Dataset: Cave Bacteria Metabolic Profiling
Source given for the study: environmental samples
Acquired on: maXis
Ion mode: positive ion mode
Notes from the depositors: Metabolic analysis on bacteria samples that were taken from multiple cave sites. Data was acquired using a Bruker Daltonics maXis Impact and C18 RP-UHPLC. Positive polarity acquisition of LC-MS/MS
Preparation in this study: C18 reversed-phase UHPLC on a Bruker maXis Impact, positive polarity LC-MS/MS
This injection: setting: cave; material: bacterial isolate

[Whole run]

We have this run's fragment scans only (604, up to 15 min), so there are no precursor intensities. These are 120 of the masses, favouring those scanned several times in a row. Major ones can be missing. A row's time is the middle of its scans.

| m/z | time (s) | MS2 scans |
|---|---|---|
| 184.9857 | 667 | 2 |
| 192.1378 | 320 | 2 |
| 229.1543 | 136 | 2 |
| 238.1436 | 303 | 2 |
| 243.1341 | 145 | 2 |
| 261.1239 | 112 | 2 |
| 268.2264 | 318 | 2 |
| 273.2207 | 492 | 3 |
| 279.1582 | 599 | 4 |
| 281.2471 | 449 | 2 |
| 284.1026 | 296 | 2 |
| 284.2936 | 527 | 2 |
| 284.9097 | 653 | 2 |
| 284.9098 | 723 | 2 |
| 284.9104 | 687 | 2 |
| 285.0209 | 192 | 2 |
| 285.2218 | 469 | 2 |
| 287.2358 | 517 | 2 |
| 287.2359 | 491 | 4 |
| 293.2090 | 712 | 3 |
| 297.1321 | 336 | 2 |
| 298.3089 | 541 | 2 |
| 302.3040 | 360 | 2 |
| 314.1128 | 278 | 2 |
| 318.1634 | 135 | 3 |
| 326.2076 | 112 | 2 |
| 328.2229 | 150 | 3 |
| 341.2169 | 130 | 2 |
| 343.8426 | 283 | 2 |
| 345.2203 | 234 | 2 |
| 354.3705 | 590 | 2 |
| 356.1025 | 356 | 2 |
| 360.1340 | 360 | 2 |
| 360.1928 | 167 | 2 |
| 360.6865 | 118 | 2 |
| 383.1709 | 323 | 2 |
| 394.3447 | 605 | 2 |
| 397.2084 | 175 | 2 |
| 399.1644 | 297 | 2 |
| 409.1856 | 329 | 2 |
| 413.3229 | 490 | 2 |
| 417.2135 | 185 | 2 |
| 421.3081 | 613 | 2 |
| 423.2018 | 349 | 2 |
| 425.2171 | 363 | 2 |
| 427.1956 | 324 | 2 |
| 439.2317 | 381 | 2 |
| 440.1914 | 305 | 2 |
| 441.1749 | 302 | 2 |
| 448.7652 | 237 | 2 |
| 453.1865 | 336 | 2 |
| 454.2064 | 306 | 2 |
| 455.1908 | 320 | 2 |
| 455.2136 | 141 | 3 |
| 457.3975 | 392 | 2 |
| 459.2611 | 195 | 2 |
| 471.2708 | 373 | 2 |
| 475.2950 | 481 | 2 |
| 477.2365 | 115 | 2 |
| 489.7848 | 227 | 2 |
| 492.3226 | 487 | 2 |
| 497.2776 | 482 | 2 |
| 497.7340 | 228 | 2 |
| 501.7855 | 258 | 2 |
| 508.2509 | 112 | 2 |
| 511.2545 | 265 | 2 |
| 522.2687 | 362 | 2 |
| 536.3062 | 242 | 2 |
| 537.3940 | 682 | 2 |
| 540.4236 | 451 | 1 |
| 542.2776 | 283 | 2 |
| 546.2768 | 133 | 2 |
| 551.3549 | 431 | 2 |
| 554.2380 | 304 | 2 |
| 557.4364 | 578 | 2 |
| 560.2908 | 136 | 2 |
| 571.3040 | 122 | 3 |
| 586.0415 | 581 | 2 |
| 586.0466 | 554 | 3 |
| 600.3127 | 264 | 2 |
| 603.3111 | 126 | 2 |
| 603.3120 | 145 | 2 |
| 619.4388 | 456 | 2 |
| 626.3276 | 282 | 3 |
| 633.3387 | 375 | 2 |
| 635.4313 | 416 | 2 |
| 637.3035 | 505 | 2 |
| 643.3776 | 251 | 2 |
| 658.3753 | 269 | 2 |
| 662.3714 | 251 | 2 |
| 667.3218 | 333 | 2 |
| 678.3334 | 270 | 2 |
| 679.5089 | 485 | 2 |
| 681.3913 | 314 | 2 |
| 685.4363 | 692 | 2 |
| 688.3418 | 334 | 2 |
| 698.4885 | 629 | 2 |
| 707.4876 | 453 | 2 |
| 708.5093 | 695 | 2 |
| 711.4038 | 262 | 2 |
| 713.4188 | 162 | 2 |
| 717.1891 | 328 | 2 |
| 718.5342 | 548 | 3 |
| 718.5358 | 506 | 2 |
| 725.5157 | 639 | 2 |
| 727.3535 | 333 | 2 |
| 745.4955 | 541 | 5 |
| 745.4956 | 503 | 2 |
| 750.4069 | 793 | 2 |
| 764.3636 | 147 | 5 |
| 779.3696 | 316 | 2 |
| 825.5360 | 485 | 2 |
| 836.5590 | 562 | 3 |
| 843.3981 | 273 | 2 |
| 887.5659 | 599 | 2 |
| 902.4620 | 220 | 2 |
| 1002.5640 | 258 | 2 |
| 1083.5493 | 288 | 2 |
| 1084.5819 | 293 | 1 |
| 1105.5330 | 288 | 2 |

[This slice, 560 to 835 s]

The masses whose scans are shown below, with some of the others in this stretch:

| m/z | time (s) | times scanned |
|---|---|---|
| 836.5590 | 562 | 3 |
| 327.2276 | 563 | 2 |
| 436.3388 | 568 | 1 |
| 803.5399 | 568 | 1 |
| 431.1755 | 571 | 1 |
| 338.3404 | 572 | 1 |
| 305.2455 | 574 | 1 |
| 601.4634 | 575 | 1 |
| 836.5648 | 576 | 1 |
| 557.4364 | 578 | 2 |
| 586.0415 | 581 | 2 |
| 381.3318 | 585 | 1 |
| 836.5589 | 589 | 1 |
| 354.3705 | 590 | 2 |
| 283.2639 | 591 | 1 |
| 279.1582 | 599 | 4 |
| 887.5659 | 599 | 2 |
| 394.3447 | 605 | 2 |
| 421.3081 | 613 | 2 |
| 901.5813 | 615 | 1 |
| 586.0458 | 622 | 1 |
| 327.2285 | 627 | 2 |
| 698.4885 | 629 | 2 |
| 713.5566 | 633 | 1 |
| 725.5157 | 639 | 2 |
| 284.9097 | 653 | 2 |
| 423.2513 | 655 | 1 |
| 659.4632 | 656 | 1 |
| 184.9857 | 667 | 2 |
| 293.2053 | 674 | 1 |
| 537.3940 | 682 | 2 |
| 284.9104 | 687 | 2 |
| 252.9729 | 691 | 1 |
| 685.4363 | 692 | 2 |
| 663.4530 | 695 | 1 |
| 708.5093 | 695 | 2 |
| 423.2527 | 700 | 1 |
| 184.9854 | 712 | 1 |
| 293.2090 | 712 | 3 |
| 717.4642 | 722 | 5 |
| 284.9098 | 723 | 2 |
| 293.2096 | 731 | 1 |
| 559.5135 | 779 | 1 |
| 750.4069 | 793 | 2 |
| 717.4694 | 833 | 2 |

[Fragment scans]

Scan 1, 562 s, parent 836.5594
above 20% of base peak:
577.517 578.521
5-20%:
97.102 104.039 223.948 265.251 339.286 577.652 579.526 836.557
By mass alone: 97.102 C7H13+.

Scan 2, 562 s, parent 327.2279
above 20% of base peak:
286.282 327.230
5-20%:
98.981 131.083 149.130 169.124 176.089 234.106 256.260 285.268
Ion formula probably C20H32NaO2+. Another ion of the same compound would help confirm this. Much of the strong signal is not assigned to this ion.

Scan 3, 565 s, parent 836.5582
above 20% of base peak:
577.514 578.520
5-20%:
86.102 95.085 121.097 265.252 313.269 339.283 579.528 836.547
Not annotated.

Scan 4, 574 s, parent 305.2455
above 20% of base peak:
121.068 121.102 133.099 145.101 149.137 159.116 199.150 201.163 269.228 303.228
Ion formula probably C20H33O2+. Much of the strong signal is not assigned to this ion.

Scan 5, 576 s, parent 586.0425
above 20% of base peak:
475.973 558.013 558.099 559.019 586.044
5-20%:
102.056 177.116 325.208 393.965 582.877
Precursor loses C2H4 to 558.013. Formula candidates: C15H23N3NaO16P2+ 0.69. The first would be C15H23N3O16P2 as [M+Na]+. Under C15H23N3NaO16P2+: fragments: 558.013 C13H19N3NaO16P2+, 102.056 C4H8NO2+.

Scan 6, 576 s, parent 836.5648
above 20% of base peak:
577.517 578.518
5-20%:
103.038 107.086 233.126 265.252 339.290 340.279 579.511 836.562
Ion formula probably C43H83NO12P+. Estimated probability 0.60.
Peak formulas, by exact mass:
m/z 836.562 C43H83NO12P+ (precursor)
m/z 578.518 C36H68NO4+
m/z 339.290 C21H39O3+
m/z 265.252 C18H33O+
m/z 107.086 C8H11+
m/z 103.038 C4H7O3+

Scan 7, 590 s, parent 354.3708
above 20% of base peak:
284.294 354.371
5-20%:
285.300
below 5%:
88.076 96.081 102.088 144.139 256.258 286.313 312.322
Ion C23H48NO+, likely [M+H]+ of C23H47NO; structure open. Estimated probability 0.75.
Peak formulas, by exact mass:
m/z 354.371 C23H48NO+ (precursor)
m/z 286.313 C18H40NO+ (C5H8 lost)
m/z 284.294 C18H38NO+ (C5H10 lost)
m/z 144.139 C8H18NO+
m/z 96.081 C6H10N+
m/z 88.076 C4H10NO+
Chance of each structure for C23H47NO [M+H]+:
amylamine-C18:0, CCCCCCCCCCCCCCCCCC(=O)NCCCCC 0.10
N-(3-methylbutyl)octadecanamide, CCCCCCCCCCCCCCCCCC(=O)NCCC(C)C 0.07
something else 0.83

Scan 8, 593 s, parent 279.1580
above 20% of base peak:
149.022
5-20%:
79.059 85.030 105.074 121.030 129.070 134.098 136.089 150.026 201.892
Ion C16H23O4+, likely [M+H]+ of C16H22O4; structure open. Estimated probability 0.84.
Peak formulas, by exact mass:
m/z 149.022 C8H5O3+
m/z 129.070 C10H9+
m/z 121.030 C7H5O2+
Chance of each structure for C16H22O4 [M+H]+:
Dibutyl phthalate, CCCCOC(=O)c1ccccc1C(=O)OCCCC 0.25
something else 0.75

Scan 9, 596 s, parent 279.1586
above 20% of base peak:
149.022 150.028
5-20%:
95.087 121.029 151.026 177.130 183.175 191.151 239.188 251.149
Ion C16H23O4+, likely [M+H]+ of C16H22O4; structure open. Estimated probability 0.76. Class: Benzene and substituted derivatives.
Peak formulas, by exact mass:
m/z 149.022 C8H5O3+
m/z 121.029 C7H5O2+
m/z 95.087 C7H11+
Chance of each structure for C16H22O4 [M+H]+:
Dibutyl phthalate, CCCCOC(=O)c1ccccc1C(=O)OCCCC 0.25
something else 0.75

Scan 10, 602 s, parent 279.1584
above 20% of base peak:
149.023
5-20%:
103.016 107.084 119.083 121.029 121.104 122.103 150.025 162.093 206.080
Ion C16H23O4+, likely [M+H]+ of C16H22O4; structure open. Estimated probability 0.76. Class: Benzene and substituted derivatives.
Peak formulas, by exact mass:
m/z 149.023 C8H5O3+
m/z 121.029 C7H5O2+
m/z 107.084 C8H11+
Chance of each structure for C16H22O4 [M+H]+:
Octyl hydrogen phthalate, CCCCCCCCOC(=O)c1ccccc1C(=O)O 0.04
2-Methyl butyl propyl phthalate, CCCOC(=O)c1ccccc1C(=O)OCC(C)CC 0.04
Diisobutyl phthalate, CC(C)COC(=O)c1ccccc1C(=O)OCC(C)C 0.04
something else 0.88

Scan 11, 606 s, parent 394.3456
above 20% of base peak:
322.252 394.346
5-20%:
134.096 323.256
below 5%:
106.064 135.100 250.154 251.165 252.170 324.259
Tentatively DODPA, CC(C)(C)CC(C)(C)c1ccc(Nc2ccc(C(C)(C)CC(C)(C)C)cc2)cc1 (C28H43N, [M+H]+). Estimated probability 0.70.
Peak formulas, by exact mass:
m/z 394.346 C28H44N+ (precursor)
m/z 322.252 C23H32N+ (C5H12 lost)
m/z 134.096 C9H12N+
Chance of each structure for C28H43N [M+H]+:
DODPA, CC(C)(C)CC(C)(C)c1ccc(Nc2ccc(C(C)(C)CC(C)(C)C)cc2)cc1 0.70
CCCCCC(C)(C)c1ccc(Nc2ccc(C(C)(C)CCCCC)cc2)cc1 0.12
CCC(C)(C)C(C)(C)c1ccc(Nc2ccc(C(C)(C)C(C)(C)CC)cc2)cc1 0.04
something else 0.14

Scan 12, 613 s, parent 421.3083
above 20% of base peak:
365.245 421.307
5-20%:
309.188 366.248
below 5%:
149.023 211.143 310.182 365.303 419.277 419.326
Precursor loses C4H8 to 365.245.

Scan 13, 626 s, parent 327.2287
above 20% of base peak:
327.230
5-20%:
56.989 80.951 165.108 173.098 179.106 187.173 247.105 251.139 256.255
Ion formula probably C20H32NaO2+. Another ion of the same compound would help confirm this.

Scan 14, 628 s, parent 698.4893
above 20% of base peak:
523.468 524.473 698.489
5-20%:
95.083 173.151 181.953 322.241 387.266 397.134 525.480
No annotation.

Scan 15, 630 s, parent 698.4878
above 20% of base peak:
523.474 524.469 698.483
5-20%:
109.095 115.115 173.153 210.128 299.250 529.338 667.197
No confident match or formula.

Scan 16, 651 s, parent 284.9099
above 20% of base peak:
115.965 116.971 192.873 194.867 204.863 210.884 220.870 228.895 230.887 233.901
Reads as inorganic or metal-containing ion. Estimated probability 0.80.

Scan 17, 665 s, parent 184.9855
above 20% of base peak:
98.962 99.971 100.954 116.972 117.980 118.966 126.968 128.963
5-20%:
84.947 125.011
Reads as inorganic or metal-containing ion. Estimated probability 0.80.

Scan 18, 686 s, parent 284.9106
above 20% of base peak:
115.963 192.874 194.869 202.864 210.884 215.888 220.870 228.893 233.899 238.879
Reads as inorganic or metal-containing ion. Estimated probability 0.80.

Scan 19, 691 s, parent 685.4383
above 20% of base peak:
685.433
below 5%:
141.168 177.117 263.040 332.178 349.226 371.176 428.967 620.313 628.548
Ion formula probably C42H63NaO4P+. Another ion of the same compound would help confirm this.

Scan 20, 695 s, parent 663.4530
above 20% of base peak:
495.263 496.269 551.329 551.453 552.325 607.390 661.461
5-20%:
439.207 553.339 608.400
Tentatively Tris(2,4-di-tert-butylphenyl)phosphate, CC(C)(C)c1ccc(OP(=O)(Oc2ccc(C(C)(C)C)cc2C(C)(C)C)Oc2ccc(C(C)(C)C)cc2C(C)(C)C)c(C(C)(C)C)c1 or a related isomer (C42H63O4P, [M+H]+). Estimated probability 0.58.
Peak formulas, by exact mass:
m/z 607.390 C38H56O4P+ (C4H8 lost)
m/z 553.339 C34H50O4P+
m/z 551.329 C34H48O4P+
m/z 495.263 C30H40O4P+
m/z 439.207 C26H32O4P+
Chance of each structure for C42H63O4P [M+H]+:
Tris(2,4-di-tert-butylphenyl)phosphate, CC(C)(C)c1ccc(OP(=O)(Oc2ccc(C(C)(C)C)cc2C(C)(C)C)Oc2ccc(C(C)(C)C)cc2C(C)(C)C)c(C(C)(C)C)c1 0.50
tris(2,6-ditert-butylphenyl) phosphate, CC(C)(C)c1cccc(C(C)(C)C)c1OP(=O)(Oc1c(C(C)(C)C)cccc1C(C)(C)C)Oc1c(C(C)(C)C)cccc1C(C)(C)C 0.10
something else 0.40

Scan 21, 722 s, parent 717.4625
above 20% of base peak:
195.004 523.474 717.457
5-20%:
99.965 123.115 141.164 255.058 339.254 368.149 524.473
Ion formula probably C36H71NaO10P+. Estimated probability 0.58.
Peak formulas, by exact mass:
m/z 141.164 C10H21+

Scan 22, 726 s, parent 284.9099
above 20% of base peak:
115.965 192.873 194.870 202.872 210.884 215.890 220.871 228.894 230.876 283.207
Reads as inorganic or metal-containing ion. A better scan would help confirm this. Estimated probability 0.76.

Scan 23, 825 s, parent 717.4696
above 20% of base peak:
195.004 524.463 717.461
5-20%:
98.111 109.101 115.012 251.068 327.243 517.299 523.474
Ion formula probably C36H71NaO10P+.
Peak formulas, by exact mass:
m/z 717.461 C36H71NaO10P+ (precursor)
m/z 109.101 C8H13+

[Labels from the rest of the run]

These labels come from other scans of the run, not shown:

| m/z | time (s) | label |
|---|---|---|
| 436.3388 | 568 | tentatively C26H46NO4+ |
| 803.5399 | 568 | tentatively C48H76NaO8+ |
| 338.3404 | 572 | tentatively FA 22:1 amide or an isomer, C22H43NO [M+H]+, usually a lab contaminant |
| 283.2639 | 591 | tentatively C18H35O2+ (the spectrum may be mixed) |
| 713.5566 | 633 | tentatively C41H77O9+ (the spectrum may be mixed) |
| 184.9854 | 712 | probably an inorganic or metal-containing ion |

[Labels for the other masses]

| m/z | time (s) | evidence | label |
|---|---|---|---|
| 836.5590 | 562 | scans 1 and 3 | unknown |
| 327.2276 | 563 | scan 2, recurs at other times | tentatively C20H32NaO2+ (the spectrum may be mixed) (perhaps background, or a peak's tail) |
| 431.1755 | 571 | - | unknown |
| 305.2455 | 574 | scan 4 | tentatively C20H33O2+ (the spectrum may be mixed) |
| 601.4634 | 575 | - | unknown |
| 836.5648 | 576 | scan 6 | tentatively C43H83NO12P+ |
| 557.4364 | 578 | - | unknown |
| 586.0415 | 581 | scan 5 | unknown |
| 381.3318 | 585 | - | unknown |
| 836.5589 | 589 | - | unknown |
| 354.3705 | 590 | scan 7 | probably C23H47NO [M+H]+ |
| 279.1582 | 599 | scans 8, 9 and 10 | probably C16H22O4 [M+H]+ |
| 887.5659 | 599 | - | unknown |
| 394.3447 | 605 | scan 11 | tentatively DODPA, C28H43N [M+H]+, usually a lab contaminant |
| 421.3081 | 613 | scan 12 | unknown |
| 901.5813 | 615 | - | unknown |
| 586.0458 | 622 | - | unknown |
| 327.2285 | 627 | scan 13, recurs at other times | tentatively C20H32NaO2+ (perhaps background, or a peak's tail) |
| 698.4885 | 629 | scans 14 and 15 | unknown |
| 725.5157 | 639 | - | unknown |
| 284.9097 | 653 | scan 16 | probably an inorganic or metal-containing ion |
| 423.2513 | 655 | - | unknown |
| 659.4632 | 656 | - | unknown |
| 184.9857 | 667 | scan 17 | probably an inorganic or metal-containing ion |
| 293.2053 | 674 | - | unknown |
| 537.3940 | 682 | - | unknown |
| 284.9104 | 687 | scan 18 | probably an inorganic or metal-containing ion |
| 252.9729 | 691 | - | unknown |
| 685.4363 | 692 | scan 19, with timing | probably [M+Na]+ of the molecule that gives 663.4530 (tentatively Tris(2,4-di-tert-butylphenyl)phosphate or an isomer), usually a lab contaminant |
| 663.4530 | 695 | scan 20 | tentatively Tris(2,4-di-tert-butylphenyl)phosphate or an isomer, C42H63O4P [M+H]+, usually a lab contaminant |
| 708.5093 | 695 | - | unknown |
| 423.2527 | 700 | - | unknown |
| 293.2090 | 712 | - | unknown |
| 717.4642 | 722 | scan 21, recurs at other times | tentatively C36H71NaO10P+ (perhaps background, or a peak's tail) |
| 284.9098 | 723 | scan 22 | probably an inorganic or metal-containing ion |
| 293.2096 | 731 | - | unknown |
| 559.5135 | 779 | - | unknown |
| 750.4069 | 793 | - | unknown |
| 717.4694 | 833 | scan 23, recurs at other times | tentatively C36H71NaO10P+ (perhaps background, or a peak's tail) |

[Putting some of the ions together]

- At 695 s, 2 masses probably come from one molecule, tentatively Tris(2,4-di-tert-butylphenyl)phosphate or an isomer (C42H63O4P), usually a lab contaminant: 663.4530 [M+H]+ and 685.4363 [M+Na]+.